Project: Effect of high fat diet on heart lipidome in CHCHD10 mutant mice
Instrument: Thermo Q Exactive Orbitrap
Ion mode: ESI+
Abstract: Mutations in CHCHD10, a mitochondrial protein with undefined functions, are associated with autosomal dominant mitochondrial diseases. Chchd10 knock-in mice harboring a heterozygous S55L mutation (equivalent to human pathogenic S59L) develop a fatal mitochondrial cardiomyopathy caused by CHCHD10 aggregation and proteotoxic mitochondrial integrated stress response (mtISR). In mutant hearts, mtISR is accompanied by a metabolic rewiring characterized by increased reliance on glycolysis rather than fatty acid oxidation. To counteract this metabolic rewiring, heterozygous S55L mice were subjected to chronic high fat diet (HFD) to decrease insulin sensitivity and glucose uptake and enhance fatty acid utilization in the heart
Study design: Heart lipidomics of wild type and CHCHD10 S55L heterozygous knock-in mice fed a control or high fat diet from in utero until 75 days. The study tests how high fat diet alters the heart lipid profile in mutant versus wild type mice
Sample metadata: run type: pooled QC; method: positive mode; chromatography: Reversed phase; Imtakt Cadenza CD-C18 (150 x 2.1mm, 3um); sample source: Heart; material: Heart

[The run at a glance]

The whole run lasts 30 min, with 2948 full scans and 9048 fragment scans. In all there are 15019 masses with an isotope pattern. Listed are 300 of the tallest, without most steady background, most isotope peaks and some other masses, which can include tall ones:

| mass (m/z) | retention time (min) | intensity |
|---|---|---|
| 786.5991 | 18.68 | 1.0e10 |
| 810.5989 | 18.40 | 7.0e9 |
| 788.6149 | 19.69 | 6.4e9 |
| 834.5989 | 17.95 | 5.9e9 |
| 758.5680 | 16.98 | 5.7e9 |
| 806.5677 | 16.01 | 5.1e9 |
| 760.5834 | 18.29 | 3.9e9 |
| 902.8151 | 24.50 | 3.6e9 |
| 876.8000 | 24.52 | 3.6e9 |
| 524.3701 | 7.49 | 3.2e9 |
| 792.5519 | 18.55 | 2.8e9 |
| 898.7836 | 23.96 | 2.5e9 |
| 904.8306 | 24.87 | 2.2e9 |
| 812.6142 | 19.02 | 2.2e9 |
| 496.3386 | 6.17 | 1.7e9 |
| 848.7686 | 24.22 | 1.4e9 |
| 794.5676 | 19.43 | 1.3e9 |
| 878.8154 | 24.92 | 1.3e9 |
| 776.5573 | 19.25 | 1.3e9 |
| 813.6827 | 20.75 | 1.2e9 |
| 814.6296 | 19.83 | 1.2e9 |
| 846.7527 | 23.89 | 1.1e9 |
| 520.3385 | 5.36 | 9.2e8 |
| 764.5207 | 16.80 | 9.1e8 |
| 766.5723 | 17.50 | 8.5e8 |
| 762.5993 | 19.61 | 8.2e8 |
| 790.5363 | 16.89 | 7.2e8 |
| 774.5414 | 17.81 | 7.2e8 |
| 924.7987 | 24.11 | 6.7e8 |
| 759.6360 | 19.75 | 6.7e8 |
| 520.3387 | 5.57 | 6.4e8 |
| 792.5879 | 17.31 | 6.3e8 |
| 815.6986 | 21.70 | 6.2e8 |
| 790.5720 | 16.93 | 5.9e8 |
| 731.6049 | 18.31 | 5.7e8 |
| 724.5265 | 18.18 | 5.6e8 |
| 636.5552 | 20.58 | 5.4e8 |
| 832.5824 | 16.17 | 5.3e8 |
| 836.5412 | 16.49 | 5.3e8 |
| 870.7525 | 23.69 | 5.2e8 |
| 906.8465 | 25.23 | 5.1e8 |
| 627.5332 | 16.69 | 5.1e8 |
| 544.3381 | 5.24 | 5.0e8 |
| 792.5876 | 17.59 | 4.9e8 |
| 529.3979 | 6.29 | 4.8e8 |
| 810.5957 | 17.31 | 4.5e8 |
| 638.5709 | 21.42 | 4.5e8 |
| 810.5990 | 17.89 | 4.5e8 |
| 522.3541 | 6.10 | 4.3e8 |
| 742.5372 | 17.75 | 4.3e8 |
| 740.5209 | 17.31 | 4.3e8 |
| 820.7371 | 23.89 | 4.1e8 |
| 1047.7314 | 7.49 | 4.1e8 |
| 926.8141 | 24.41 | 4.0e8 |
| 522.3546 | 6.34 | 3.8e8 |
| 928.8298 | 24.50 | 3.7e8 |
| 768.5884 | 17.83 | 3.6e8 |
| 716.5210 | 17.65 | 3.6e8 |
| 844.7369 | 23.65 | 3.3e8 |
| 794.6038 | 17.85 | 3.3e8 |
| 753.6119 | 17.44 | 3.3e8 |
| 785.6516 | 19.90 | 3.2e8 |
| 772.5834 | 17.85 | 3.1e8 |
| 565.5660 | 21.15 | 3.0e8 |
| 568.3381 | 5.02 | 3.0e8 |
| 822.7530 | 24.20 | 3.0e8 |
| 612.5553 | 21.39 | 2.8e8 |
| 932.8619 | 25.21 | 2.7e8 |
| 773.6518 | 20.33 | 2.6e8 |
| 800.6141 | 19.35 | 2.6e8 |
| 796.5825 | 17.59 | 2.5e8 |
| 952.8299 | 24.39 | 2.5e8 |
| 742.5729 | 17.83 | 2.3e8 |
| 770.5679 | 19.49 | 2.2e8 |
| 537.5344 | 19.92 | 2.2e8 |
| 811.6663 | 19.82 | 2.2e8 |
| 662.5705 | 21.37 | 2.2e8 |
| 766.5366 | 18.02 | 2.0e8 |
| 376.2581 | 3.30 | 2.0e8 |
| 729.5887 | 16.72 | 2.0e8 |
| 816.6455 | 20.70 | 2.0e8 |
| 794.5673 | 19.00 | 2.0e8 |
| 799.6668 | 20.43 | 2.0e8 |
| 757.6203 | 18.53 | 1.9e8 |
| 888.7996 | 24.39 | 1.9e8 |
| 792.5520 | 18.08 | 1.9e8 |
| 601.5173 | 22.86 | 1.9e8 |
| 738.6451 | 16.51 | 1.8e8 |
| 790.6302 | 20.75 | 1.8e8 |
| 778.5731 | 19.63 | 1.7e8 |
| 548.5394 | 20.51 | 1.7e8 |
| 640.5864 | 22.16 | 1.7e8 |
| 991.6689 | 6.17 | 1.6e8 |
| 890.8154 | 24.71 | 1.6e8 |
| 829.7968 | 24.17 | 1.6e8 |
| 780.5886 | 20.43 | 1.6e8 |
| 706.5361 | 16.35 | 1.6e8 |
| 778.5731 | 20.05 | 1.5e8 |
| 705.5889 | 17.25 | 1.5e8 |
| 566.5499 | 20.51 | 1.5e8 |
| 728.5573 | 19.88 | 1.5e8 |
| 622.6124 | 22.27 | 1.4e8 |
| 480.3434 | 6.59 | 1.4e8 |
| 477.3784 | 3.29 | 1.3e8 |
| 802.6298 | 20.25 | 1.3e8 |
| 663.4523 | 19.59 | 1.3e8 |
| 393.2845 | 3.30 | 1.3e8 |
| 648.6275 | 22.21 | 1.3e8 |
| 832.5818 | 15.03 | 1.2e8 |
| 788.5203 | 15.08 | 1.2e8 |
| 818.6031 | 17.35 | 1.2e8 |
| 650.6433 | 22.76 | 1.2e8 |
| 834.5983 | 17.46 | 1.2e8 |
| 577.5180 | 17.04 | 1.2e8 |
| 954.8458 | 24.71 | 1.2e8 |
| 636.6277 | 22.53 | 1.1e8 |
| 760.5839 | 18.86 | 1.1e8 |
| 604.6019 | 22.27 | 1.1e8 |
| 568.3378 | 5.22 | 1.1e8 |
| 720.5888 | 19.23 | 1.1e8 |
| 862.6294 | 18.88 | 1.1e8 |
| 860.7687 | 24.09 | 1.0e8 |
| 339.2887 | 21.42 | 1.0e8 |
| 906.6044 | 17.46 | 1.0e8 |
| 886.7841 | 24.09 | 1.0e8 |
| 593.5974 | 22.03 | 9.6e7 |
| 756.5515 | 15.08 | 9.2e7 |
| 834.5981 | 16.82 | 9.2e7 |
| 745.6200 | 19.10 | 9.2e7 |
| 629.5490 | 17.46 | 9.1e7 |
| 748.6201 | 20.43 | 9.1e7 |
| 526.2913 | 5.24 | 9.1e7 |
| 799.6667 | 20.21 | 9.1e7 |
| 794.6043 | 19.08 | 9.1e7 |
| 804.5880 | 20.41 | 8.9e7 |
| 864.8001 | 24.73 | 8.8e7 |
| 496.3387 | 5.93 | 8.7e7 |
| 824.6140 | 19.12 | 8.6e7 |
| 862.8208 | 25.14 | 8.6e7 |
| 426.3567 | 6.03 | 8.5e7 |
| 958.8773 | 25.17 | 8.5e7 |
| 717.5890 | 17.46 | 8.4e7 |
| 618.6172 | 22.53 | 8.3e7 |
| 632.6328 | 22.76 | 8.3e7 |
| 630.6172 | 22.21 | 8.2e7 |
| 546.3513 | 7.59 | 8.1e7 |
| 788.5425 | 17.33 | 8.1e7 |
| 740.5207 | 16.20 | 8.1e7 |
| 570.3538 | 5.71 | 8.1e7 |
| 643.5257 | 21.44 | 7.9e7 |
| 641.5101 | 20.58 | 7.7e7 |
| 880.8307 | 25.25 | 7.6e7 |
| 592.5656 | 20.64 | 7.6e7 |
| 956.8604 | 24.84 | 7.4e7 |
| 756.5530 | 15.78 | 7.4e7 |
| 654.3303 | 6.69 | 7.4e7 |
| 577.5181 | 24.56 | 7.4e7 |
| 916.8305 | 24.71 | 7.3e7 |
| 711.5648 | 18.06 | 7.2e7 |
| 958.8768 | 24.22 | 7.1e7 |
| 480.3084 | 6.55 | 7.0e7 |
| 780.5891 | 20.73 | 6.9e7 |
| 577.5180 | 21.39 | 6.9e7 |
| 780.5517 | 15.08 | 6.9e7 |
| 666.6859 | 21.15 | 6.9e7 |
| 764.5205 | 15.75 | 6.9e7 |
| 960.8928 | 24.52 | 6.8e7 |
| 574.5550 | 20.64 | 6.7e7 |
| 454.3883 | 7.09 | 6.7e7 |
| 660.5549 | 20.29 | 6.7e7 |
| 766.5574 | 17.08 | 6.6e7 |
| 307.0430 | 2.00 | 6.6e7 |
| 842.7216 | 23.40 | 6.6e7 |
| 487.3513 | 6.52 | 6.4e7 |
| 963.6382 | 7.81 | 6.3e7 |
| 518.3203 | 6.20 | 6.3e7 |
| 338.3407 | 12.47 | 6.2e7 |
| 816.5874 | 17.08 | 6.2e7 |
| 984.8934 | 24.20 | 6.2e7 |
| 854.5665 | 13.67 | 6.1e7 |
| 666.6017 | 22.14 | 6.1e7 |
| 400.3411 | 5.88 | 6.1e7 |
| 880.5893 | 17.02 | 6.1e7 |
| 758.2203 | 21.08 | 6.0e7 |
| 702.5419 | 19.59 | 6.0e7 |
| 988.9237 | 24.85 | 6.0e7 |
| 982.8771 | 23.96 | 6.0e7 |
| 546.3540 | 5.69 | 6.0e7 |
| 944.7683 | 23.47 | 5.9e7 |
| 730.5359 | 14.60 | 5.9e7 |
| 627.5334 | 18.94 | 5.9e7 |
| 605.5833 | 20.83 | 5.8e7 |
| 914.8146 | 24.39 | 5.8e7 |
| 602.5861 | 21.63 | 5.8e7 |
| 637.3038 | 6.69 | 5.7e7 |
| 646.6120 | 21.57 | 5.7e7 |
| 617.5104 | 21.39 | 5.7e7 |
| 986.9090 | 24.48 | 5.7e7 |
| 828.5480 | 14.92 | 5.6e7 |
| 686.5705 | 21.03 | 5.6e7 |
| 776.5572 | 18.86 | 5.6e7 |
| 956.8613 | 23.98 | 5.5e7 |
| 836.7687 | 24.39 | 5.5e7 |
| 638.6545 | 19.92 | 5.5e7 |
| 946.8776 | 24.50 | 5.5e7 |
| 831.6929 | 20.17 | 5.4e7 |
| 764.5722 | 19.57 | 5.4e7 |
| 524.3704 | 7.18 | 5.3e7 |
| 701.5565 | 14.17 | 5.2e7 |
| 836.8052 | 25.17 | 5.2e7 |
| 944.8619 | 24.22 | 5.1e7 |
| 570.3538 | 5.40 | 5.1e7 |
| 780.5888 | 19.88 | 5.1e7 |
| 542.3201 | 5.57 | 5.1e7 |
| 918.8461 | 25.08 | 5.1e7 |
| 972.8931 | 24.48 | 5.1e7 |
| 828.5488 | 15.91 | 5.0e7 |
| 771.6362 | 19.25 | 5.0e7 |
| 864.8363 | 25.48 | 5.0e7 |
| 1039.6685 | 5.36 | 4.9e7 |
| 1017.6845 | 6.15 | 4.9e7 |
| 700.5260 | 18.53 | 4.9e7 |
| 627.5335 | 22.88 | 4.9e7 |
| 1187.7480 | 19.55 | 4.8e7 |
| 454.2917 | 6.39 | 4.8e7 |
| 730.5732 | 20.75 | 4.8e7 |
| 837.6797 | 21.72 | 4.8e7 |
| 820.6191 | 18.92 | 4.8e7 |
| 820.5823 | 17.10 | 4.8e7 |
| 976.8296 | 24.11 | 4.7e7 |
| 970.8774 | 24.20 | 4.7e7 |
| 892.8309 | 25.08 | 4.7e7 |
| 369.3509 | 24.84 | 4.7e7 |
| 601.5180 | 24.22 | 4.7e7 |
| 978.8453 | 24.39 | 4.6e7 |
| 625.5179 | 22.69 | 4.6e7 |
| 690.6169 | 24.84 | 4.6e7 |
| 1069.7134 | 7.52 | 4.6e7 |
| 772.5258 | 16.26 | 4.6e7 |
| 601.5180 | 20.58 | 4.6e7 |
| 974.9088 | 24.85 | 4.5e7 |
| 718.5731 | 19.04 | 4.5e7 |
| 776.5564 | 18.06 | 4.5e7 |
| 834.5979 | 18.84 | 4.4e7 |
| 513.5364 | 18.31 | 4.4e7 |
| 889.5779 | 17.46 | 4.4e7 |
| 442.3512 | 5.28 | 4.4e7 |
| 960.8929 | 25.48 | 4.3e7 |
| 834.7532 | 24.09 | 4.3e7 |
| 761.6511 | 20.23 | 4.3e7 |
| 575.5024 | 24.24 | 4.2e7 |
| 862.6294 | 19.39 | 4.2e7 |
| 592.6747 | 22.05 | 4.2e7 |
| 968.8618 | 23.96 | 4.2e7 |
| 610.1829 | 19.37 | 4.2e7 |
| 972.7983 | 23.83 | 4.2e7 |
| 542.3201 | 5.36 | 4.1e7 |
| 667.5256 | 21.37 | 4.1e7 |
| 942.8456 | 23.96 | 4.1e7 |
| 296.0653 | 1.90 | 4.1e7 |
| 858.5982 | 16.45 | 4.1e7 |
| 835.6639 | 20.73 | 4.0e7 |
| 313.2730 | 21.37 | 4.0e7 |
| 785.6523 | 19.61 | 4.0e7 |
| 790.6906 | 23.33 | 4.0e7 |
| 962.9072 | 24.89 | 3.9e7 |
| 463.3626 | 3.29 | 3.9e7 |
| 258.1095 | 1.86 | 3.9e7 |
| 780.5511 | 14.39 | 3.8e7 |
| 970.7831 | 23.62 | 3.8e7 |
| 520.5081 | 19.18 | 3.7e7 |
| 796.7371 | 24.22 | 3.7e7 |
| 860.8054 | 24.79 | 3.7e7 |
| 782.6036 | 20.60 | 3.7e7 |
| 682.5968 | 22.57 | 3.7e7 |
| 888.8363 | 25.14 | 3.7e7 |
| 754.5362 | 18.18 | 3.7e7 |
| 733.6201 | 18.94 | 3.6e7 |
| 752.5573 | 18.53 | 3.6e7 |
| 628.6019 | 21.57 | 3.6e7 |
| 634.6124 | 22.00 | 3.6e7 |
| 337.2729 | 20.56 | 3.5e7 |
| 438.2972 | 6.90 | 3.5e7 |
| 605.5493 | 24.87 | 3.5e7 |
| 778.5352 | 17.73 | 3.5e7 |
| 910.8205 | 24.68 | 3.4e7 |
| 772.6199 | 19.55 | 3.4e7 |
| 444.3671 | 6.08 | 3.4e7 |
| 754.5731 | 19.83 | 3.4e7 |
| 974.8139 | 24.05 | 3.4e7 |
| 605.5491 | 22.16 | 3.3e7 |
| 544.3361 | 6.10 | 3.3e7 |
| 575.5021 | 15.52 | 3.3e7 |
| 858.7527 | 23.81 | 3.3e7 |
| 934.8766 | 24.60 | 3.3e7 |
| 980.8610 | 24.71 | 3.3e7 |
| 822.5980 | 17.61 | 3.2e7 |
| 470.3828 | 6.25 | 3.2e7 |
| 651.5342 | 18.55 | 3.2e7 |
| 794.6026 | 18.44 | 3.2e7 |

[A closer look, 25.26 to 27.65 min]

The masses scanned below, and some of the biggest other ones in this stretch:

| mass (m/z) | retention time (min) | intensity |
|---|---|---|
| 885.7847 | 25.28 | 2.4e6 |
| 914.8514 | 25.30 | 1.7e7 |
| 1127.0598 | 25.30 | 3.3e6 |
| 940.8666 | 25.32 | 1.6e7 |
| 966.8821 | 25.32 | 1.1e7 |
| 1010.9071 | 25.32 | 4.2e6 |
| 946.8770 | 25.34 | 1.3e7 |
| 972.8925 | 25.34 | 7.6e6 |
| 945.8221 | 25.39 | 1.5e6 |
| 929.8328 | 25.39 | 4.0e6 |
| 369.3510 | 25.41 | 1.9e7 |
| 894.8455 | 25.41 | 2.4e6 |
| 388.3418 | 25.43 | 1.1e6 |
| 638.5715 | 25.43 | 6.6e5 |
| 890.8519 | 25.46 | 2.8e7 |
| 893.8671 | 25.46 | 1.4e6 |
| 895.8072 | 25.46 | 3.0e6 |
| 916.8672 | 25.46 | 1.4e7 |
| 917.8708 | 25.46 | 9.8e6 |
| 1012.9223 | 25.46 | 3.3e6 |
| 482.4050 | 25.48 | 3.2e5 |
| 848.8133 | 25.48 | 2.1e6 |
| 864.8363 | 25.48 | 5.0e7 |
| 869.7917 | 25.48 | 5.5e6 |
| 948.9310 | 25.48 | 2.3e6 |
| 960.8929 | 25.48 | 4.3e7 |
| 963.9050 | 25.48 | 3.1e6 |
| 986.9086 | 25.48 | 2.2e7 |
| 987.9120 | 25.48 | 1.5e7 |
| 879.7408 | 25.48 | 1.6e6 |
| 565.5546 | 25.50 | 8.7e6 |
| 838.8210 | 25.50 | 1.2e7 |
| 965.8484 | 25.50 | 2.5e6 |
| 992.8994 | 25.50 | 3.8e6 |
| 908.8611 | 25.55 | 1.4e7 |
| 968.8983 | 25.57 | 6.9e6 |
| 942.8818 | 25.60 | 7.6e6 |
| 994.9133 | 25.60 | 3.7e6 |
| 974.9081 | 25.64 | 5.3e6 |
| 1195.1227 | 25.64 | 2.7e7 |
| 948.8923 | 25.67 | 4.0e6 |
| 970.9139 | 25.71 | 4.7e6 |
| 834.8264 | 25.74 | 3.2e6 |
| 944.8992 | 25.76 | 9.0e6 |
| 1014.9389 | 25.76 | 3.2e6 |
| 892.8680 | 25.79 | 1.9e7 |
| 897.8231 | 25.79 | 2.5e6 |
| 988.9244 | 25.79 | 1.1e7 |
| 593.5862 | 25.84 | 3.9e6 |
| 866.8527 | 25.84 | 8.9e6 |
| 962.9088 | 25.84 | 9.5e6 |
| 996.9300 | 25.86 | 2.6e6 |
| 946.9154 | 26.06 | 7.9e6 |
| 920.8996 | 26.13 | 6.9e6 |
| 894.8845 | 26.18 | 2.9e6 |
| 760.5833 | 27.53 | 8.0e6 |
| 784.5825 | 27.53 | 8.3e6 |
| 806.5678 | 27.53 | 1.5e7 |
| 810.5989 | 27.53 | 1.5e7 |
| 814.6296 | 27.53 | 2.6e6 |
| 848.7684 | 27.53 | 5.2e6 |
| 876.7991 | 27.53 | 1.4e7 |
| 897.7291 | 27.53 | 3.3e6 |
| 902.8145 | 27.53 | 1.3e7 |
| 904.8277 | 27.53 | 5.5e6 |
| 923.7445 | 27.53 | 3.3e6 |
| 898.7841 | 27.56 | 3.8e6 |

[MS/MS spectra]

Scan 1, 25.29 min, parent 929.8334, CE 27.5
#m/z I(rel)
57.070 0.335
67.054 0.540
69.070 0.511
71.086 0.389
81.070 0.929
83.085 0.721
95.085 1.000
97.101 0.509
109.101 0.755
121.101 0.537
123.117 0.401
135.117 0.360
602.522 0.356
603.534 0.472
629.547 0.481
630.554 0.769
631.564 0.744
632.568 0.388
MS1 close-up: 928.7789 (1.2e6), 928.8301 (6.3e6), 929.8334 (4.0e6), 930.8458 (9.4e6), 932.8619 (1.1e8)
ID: Tentative composition C59H110NO6+.

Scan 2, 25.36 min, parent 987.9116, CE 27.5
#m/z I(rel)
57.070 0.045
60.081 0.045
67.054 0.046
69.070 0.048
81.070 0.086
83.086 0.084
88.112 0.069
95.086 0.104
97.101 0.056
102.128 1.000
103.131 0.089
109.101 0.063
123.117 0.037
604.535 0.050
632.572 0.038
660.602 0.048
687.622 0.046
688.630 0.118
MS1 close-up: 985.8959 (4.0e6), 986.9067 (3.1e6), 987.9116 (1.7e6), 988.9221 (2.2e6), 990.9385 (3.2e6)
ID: Tentative composition C63H120NO6+. Likely class: Glycerolipids. What was isolated is the M+1 isotope of that ion.

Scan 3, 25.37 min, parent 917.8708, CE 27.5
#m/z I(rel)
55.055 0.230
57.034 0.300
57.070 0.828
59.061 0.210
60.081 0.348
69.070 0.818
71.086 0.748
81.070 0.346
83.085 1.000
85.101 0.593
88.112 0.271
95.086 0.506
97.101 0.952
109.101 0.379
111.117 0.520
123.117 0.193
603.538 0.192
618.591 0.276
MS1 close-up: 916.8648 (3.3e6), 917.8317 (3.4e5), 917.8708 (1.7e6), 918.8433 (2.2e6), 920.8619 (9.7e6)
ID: Tentative composition C59H114NO5+. What was isolated is the M+1 isotope of that ion.

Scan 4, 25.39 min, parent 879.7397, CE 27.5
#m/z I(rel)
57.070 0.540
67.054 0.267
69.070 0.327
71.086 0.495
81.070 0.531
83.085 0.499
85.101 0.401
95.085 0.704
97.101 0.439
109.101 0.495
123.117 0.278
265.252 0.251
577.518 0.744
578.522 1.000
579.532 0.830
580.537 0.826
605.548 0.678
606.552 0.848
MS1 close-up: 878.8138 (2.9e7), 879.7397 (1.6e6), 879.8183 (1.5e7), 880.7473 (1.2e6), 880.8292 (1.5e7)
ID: Ion C55H100NaO6+, likely [M+Na]+ of C55H100O6; structure open. Likely class: Glycerolipids. This scan alone may not settle the call. The spectrum may be mixed.
Assigned peaks:
- 57.070 = C4H9+
- 67.054 = C5H7+
- 69.070 = C5H9+
- 71.086 = C5H11+
- 81.070 = C6H9+
- 83.085 = C6H11+
- 85.101 = C6H13+
- 95.085 = C7H11+
- 97.101 = C7H13+
- 109.101 = C8H13+
- 123.117 = C9H15+
- 265.252 = C18H33O+
- 577.518 = C37H69O4+

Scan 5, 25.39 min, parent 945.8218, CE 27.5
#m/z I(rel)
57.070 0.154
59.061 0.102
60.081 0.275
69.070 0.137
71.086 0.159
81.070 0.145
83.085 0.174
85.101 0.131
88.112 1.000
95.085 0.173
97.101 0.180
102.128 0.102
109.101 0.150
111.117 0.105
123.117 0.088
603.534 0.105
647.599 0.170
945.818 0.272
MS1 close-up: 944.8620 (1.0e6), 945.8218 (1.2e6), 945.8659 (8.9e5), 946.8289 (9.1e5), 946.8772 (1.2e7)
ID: Fragments with one fitting formula: 123.117 C9H15+, 111.117 C8H15+, 109.101 C8H13+, 102.128 C6H16N+, 97.101 C7H13+, 95.085 C7H11+, 88.112 C5H14N+, 85.101 C6H13+, 83.085 C6H11+, 81.070 C6H9+, 71.086 C5H11+, 69.070 C5H9+, 60.081 C3H10N+, 59.061 C2H7N2+, 57.070 C4H9+.

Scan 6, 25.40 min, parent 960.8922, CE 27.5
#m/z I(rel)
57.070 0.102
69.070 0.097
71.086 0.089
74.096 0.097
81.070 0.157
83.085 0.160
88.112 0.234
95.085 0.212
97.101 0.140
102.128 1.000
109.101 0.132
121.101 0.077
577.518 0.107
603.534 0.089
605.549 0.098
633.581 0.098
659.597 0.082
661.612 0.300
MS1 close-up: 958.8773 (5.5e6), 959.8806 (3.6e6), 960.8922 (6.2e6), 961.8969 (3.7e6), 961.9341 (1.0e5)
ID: The ion is C61H118NO6+. Likely class: Glycerolipids. This scan alone may not settle the call.
Assigned peaks:
- 57.070 = C4H9+
- 69.070 = C5H9+
- 71.086 = C5H11+
- 81.070 = C6H9+
- 83.085 = C6H11+
- 95.085 = C7H11+
- 97.101 = C7H13+
- 109.101 = C8H13+
- 121.101 = C9H13+
- 577.518 = C37H69O4+
- 603.534 = C39H71O4+
- 605.549 = C39H73O4+
- 633.581 = C41H77O4+
- 659.597 = C43H79O4+
- 661.612 = C43H81O4+

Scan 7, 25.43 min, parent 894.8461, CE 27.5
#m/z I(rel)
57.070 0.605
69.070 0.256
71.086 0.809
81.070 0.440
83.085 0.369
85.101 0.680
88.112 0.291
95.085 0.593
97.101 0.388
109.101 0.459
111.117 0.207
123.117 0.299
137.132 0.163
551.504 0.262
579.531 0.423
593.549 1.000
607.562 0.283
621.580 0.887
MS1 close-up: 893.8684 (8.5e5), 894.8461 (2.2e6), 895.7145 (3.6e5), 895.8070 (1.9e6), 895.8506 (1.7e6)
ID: The ion is C56H112NO6+. Likely class: Glycerolipids.
Assigned peaks:
- 57.070 = C4H9+
- 69.070 = C5H9+
- 71.086 = C5H11+
- 81.070 = C6H9+
- 83.085 = C6H11+
- 85.101 = C6H13+
- 95.085 = C7H11+
- 97.101 = C7H13+
- 109.101 = C8H13+
- 111.117 = C8H15+
- 123.117 = C9H15+
- 137.132 = C10H17+
- 551.504 = C35H67O4+
- 593.549 = C38H73O4+
- 621.580 = C40H77O4+

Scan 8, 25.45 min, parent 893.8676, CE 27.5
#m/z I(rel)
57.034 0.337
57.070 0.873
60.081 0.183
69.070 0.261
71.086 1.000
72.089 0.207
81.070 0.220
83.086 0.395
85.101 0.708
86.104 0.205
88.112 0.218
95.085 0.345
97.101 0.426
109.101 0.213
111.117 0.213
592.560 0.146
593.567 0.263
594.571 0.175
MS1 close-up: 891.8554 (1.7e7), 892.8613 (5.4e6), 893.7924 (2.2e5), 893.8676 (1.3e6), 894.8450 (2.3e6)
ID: Fragments with one fitting formula: 111.117 C8H15+, 109.101 C8H13+, 97.101 C7H13+, 95.085 C7H11+, 88.112 C5H14N+, 85.101 C6H13+, 83.086 C6H11+, 81.070 C6H9+, 71.086 C5H11+, 69.070 C5H9+, 60.081 C3H10N+, 57.070 C4H9+, 57.034 C3H5O+.

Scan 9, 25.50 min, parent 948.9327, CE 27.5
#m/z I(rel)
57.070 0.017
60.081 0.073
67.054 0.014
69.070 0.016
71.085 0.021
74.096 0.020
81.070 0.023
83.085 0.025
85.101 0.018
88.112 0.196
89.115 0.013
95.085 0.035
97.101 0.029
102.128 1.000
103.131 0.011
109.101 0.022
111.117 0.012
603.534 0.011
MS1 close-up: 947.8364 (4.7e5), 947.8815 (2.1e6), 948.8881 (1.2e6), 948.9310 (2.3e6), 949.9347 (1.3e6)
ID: Fragments with one fitting formula: 102.128 C6H16N+, 88.112 C5H14N+, 60.081 C3H10N+.

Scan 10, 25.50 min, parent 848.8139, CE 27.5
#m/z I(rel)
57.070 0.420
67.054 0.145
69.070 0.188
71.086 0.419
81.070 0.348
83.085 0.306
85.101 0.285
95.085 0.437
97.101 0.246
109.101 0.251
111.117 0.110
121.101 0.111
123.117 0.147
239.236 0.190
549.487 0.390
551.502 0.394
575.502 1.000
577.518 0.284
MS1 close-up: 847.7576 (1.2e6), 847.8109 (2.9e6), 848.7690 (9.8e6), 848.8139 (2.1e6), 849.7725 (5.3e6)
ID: Tentative composition C55H107O5+. What was isolated is the M+1 isotope of that ion. The spectrum may be mixed.

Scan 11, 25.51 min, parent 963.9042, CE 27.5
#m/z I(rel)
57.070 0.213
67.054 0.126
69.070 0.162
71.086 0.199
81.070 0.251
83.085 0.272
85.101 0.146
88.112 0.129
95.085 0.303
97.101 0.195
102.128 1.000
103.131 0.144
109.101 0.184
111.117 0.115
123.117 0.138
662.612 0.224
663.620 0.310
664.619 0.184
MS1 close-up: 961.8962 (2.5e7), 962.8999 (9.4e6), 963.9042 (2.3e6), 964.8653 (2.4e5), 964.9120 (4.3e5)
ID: The ion is C60H119N2O6+. Another ion of the same compound would help confirm this.
Assigned peaks:
- 57.070 = C4H9+
- 67.054 = C5H7+
- 69.070 = C5H9+
- 71.086 = C5H11+
- 81.070 = C6H9+
- 83.085 = C6H11+
- 85.101 = C6H13+
- 88.112 = C5H14N+
- 95.085 = C7H11+
- 97.101 = C7H13+
- 102.128 = C6H16N+
- 109.101 = C8H13+
- 111.117 = C8H15+
- 123.117 = C9H15+

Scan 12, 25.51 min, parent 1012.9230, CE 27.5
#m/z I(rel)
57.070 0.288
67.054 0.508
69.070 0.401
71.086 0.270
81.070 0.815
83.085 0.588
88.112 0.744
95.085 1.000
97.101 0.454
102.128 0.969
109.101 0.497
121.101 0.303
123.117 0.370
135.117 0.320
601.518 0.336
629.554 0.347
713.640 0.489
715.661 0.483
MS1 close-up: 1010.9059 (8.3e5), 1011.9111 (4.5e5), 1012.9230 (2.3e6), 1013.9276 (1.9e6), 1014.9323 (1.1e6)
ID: The ion is C65H122NO6+. Likely class: Glycerolipids.
Assigned peaks:
- 57.070 = C4H9+
- 67.054 = C5H7+
- 69.070 = C5H9+
- 71.086 = C5H11+
- 81.070 = C6H9+
- 83.085 = C6H11+
- 95.085 = C7H11+
- 97.101 = C7H13+
- 109.101 = C8H13+
- 121.101 = C9H13+
- 123.117 = C9H15+
- 135.117 = C10H15+
- 601.518 = C39H69O4+
- 715.661 = C47H87O4+

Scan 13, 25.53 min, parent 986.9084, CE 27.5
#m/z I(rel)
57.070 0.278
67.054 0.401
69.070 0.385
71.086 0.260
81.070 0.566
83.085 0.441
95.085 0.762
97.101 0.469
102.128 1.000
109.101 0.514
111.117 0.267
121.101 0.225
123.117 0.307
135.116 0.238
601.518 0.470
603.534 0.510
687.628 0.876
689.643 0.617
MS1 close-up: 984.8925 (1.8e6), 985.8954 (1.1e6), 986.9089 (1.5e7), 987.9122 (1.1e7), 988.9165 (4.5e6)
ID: The ion is C63H120NO6+. Likely class: Glycerolipids.
Assigned peaks:
- 57.070 = C4H9+
- 67.054 = C5H7+
- 69.070 = C5H9+
- 71.086 = C5H11+
- 81.070 = C6H9+
- 83.085 = C6H11+
- 95.085 = C7H11+
- 97.101 = C7H13+
- 109.101 = C8H13+
- 111.117 = C8H15+
- 121.101 = C9H13+
- 123.117 = C9H15+
- 135.116 = C10H15+
- 601.518 = C39H69O4+
- 603.534 = C39H71O4+
- 687.628 = C45H83O4+
- 689.643 = C45H85O4+

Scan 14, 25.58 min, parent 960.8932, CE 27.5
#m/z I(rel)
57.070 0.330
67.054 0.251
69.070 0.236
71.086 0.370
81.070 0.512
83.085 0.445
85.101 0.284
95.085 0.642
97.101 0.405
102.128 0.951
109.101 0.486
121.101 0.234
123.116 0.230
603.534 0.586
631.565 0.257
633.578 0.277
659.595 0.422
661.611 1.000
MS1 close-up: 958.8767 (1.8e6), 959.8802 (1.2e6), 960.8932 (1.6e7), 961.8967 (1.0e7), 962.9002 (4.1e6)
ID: The ion is C61H118NO6+.
Assigned peaks:
- 57.070 = C4H9+
- 67.054 = C5H7+
- 69.070 = C5H9+
- 71.086 = C5H11+
- 81.070 = C6H9+
- 83.085 = C6H11+
- 85.101 = C6H13+
- 95.085 = C7H11+
- 97.101 = C7H13+
- 109.101 = C8H13+
- 121.101 = C9H13+
- 123.116 = C9H15+
- 603.534 = C39H71O4+
- 631.565 = C41H75O4+
- 659.595 = C43H79O4+
- 661.611 = C43H81O4+

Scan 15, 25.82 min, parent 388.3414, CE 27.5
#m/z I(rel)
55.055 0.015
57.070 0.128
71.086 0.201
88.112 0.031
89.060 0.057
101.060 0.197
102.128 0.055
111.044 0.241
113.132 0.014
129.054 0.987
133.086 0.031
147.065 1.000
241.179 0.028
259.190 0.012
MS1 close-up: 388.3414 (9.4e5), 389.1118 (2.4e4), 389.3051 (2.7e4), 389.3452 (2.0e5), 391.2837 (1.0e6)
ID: The ion is C22H46NO4+. Likely class: Fatty Acyls.
Assigned peaks:
- 57.070 = C4H9+
- 71.086 = C5H11+
- 101.060 = C5H9O2+
- 111.044 = C6H7O2+
- 129.054 = C6H9O3+
- 147.065 = C6H11O4+

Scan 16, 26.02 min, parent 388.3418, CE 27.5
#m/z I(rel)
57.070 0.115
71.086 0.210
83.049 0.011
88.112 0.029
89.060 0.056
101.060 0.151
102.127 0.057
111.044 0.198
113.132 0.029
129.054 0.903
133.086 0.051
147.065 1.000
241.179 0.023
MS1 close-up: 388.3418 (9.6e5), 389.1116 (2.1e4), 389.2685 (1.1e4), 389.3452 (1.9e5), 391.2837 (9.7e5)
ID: The ion is C22H46NO4+. Likely class: Fatty Acyls.
Assigned peaks:
- 57.070 = C4H9+
- 71.086 = C5H11+
- 101.060 = C5H9O2+
- 111.044 = C6H7O2+
- 129.054 = C6H9O3+
- 147.065 = C6H11O4+

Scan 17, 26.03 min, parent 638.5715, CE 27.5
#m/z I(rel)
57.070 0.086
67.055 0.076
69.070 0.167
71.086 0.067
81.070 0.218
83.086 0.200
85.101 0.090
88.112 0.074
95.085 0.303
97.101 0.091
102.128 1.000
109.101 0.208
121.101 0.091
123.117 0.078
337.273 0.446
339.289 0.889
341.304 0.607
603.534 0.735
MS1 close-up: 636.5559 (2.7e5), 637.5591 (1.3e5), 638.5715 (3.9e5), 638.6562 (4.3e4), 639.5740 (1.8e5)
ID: The ion is C39H76NO5+. Likely class: Glycerolipids.
Assigned peaks:
- 57.070 = C4H9+
- 67.055 = C5H7+
- 69.070 = C5H9+
- 71.086 = C5H11+
- 81.070 = C6H9+
- 83.086 = C6H11+
- 85.101 = C6H13+
- 95.085 = C7H11+
- 97.101 = C7H13+
- 109.101 = C8H13+
- 121.101 = C9H13+
- 123.117 = C9H15+
- 337.273 = C21H37O3+
- 339.289 = C21H39O3+
- 341.304 = C21H41O3+
- 603.534 = C39H71O4+ loss of H2O + NH3

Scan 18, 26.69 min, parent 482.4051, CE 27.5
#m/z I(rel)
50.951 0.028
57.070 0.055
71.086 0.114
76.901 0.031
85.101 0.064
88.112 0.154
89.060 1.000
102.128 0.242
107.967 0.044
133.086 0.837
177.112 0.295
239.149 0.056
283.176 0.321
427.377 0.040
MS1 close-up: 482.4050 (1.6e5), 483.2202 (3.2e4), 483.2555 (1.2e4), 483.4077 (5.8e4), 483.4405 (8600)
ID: The ion is C25H56NO7+. Likely class: Organooxygen compounds.
Assigned peaks:
- 57.070 = C4H9+
- 71.086 = C5H11+
- 85.101 = C6H13+
- 239.149 = C10H23O6+

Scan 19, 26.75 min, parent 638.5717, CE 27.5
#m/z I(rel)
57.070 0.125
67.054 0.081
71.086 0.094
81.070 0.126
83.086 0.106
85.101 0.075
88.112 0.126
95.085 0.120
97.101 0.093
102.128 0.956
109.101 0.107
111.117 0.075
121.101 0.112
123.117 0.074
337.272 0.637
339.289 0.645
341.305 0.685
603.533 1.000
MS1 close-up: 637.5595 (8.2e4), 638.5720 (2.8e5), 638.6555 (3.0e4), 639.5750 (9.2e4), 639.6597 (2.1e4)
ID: The ion is C39H76NO5+. Likely class: Glycerolipids.
Assigned peaks:
- 57.070 = C4H9+
- 67.054 = C5H7+
- 71.086 = C5H11+
- 81.070 = C6H9+
- 83.086 = C6H11+
- 85.101 = C6H13+
- 95.085 = C7H11+
- 97.101 = C7H13+
- 109.101 = C8H13+
- 111.117 = C8H15+
- 121.101 = C9H13+
- 123.117 = C9H15+
- 337.272 = C21H37O3+
- 339.289 = C21H39O3+
- 341.305 = C21H41O3+
- 603.533 = C39H71O4+ loss of H2O + NH3

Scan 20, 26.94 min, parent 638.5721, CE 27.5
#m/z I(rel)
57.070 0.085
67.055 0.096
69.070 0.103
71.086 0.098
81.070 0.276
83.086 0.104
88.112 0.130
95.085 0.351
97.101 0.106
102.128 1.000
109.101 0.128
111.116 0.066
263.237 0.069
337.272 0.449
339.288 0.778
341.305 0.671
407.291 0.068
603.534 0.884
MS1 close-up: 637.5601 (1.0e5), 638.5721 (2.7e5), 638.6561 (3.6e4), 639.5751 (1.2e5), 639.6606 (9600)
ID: The ion is C39H76NO5+. Likely class: Glycerolipids.
Assigned peaks:
- 57.070 = C4H9+
- 67.055 = C5H7+
- 69.070 = C5H9+
- 71.086 = C5H11+
- 81.070 = C6H9+
- 83.086 = C6H11+
- 95.085 = C7H11+
- 97.101 = C7H13+
- 109.101 = C8H13+
- 111.116 = C8H15+
- 263.237 = C18H31O+
- 339.288 = C21H39O3+
- 341.305 = C21H41O3+
- 603.534 = C39H71O4+ loss of H2O + NH3

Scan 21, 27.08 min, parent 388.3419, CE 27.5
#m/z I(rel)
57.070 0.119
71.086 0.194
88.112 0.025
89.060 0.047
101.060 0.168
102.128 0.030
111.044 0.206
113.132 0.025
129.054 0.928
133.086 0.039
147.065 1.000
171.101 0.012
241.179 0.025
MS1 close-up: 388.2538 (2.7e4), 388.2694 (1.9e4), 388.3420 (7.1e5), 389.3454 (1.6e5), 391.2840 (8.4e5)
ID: The ion is C22H46NO4+. Likely class: Fatty Acyls.
Assigned peaks:
- 57.070 = C4H9+
- 71.086 = C5H11+
- 101.060 = C5H9O2+
- 111.044 = C6H7O2+
- 129.054 = C6H9O3+
- 147.065 = C6H11O4+

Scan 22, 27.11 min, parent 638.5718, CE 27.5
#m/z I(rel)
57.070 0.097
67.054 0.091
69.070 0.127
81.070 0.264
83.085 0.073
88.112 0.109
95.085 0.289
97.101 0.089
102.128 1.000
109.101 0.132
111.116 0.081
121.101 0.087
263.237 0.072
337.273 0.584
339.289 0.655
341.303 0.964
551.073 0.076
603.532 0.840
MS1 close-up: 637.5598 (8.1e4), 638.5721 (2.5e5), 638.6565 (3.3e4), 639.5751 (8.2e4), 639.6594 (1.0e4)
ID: The ion is C39H76NO5+. Likely class: Glycerolipids.
Assigned peaks:
- 57.070 = C4H9+
- 67.054 = C5H7+
- 69.070 = C5H9+
- 81.070 = C6H9+
- 83.085 = C6H11+
- 95.085 = C7H11+
- 97.101 = C7H13+
- 109.101 = C8H13+
- 111.116 = C8H15+
- 121.101 = C9H13+
- 263.237 = C18H31O+
- 337.273 = C21H37O3+
- 339.289 = C21H39O3+
- 603.532 = C39H71O4+ loss of H2O + NH3

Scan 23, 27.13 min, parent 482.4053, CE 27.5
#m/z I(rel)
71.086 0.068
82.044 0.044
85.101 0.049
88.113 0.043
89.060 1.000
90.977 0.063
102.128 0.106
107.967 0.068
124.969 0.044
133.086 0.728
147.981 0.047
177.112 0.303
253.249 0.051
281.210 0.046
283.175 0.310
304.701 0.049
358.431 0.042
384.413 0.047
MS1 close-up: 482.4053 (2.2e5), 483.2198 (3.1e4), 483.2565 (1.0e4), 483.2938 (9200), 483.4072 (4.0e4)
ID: Ion C25H56NO7+, likely [M+NH4]+ of C25H52O7; structure open.
Structure candidates for C25H52O7 [M+NH4]+, most likely first:
- CCCCCCCCCCCCCOCCOCCOCCOCCOCCOCCO, p=0.28
- CCCCCCCCCCCC(C)OCCOCCOCCOCCOCCOCCO (in silico), p=0.06
- not listed, p=0.66
Assigned peaks:
- 71.086 = C5H11+
- 85.101 = C6H13+
- 283.175 = C12H27O7+

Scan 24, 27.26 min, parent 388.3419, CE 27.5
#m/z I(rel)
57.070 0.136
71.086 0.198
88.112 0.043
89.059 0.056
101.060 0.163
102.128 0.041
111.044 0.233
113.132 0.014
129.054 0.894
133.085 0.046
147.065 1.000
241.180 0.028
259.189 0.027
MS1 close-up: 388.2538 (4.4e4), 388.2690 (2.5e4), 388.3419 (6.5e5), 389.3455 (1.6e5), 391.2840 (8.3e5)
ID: The ion is C22H46NO4+. Likely class: Fatty Acyls.
Assigned peaks:
- 57.070 = C4H9+
- 71.086 = C5H11+
- 101.060 = C5H9O2+
- 111.044 = C6H7O2+
- 129.054 = C6H9O3+
- 147.065 = C6H11O4+

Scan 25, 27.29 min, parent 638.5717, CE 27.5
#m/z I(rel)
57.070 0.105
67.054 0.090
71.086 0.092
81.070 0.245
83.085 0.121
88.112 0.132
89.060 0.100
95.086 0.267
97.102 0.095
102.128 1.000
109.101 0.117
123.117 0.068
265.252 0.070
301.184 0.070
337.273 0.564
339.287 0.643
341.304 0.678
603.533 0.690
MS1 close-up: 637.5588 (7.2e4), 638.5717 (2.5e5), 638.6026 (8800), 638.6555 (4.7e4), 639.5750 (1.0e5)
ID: The ion is C39H76NO5+. Likely class: Glycerolipids.
Assigned peaks:
- 57.070 = C4H9+
- 67.054 = C5H7+
- 71.086 = C5H11+
- 81.070 = C6H9+
- 83.085 = C6H11+
- 95.086 = C7H11+
- 97.102 = C7H13+
- 109.101 = C8H13+
- 123.117 = C9H15+
- 265.252 = C18H33O+
- 337.273 = C21H37O3+
- 341.304 = C21H41O3+
- 603.533 = C39H71O4+ loss of H2O + NH3

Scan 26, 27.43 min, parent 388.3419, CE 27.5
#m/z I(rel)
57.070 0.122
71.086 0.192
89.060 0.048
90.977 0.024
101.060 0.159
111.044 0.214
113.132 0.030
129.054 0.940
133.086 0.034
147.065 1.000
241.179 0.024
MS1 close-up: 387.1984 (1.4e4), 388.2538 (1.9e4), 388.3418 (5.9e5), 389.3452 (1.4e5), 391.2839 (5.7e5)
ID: The ion is C22H46NO4+.
Assigned peaks:
- 57.070 = C4H9+
- 71.086 = C5H11+
- 101.060 = C5H9O2+
- 111.044 = C6H7O2+
- 129.054 = C6H9O3+
- 147.065 = C6H11O4+

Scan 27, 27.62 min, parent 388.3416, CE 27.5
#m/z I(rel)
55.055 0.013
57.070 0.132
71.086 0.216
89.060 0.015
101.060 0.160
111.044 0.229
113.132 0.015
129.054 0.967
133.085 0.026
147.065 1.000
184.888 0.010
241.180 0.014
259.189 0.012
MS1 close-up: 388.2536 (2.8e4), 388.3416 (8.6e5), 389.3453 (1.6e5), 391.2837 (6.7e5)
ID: The ion is C22H46NO4+. Likely class: Fatty Acyls.
Assigned peaks:
- 57.070 = C4H9+
- 71.086 = C5H11+
- 101.060 = C5H9O2+
- 111.044 = C6H7O2+
- 129.054 = C6H9O3+
- 147.065 = C6H11O4+

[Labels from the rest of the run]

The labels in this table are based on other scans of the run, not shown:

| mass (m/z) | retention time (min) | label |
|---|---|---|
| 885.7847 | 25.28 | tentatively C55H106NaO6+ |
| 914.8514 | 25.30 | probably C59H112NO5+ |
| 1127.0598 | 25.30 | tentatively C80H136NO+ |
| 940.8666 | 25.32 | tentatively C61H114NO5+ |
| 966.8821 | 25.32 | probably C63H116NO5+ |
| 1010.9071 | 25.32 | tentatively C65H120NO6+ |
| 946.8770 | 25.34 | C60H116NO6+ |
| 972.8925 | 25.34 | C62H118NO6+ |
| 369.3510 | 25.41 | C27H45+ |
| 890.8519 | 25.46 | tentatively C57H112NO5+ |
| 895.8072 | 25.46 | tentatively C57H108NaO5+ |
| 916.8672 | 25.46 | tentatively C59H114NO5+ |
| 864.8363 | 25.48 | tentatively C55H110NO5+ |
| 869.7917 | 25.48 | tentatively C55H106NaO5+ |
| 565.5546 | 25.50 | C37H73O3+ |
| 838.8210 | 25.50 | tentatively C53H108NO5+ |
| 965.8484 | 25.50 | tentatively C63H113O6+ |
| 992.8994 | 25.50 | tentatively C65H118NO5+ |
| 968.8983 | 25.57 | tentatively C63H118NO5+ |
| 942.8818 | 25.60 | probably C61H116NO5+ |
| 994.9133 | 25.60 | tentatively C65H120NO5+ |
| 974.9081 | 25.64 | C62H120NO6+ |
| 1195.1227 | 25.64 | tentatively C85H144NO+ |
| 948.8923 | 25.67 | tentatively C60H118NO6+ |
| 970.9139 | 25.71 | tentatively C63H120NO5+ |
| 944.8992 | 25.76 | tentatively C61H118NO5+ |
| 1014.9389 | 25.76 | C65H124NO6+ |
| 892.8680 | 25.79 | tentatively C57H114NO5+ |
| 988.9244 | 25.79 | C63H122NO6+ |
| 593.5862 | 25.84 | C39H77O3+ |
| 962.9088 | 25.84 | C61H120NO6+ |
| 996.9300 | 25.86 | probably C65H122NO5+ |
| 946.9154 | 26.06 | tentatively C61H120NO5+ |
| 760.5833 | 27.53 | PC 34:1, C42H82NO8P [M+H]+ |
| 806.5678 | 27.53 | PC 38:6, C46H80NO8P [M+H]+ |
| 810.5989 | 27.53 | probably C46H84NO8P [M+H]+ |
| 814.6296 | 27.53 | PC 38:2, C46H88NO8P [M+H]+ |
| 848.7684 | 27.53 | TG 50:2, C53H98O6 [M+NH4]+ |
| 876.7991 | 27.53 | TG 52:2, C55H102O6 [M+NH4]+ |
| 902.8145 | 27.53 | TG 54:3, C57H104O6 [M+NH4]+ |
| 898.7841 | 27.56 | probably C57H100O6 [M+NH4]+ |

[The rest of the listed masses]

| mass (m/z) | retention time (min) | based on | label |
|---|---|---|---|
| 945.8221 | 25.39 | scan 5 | not assigned |
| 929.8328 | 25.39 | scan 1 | perhaps an isotope peak of C59H110NO6+ |
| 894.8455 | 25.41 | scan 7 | C56H112NO6+ |
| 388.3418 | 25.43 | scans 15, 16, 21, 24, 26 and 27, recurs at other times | C22H46NO4+ (perhaps background, or a peak's tail) |
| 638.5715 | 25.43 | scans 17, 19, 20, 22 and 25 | C39H76NO5+ |
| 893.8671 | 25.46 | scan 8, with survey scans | probably an isotope peak of 890.8519 |
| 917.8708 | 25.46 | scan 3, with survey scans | probably an isotope peak of 916.8672 |
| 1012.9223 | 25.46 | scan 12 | C65H122NO6+ |
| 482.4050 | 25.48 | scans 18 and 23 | probably C25H52O7 [M+NH4]+ |
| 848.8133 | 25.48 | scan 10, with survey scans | probably an isotope peak of 847.8104 |
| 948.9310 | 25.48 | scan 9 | not assigned |
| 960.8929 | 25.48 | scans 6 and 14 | probably C61H118NO6+ |
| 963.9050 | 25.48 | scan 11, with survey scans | probably an isotope peak of 960.8929, and not the ion that its scan alone suggests |
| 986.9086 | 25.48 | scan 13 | C63H120NO6+ |
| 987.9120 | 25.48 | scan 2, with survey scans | probably an isotope peak of 986.9086 |
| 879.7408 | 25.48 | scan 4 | probably C55H100O6 [M+Na]+ (the spectrum may be mixed) |
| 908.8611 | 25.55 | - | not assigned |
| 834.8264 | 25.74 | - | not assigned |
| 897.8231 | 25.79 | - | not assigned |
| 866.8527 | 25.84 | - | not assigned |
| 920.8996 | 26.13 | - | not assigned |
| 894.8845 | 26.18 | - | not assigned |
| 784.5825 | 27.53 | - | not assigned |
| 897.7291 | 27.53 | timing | probably [M+K]+ of the molecule that gives 876.7991 (TG 52:2) |
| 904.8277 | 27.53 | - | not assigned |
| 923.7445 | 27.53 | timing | probably [M+K]+ of the molecule that gives 902.8145 (TG 54:3) |

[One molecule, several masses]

- At 27.53 min, 2 masses probably come from one molecule, TG 52:2 (C55H102O6): 876.7991 [M+NH4]+ and 897.7291 [M+K]+.
- At 27.53 min, 2 masses probably come from one molecule, TG 54:3 (C57H104O6): 902.8145 [M+NH4]+ and 923.7445 [M+K]+.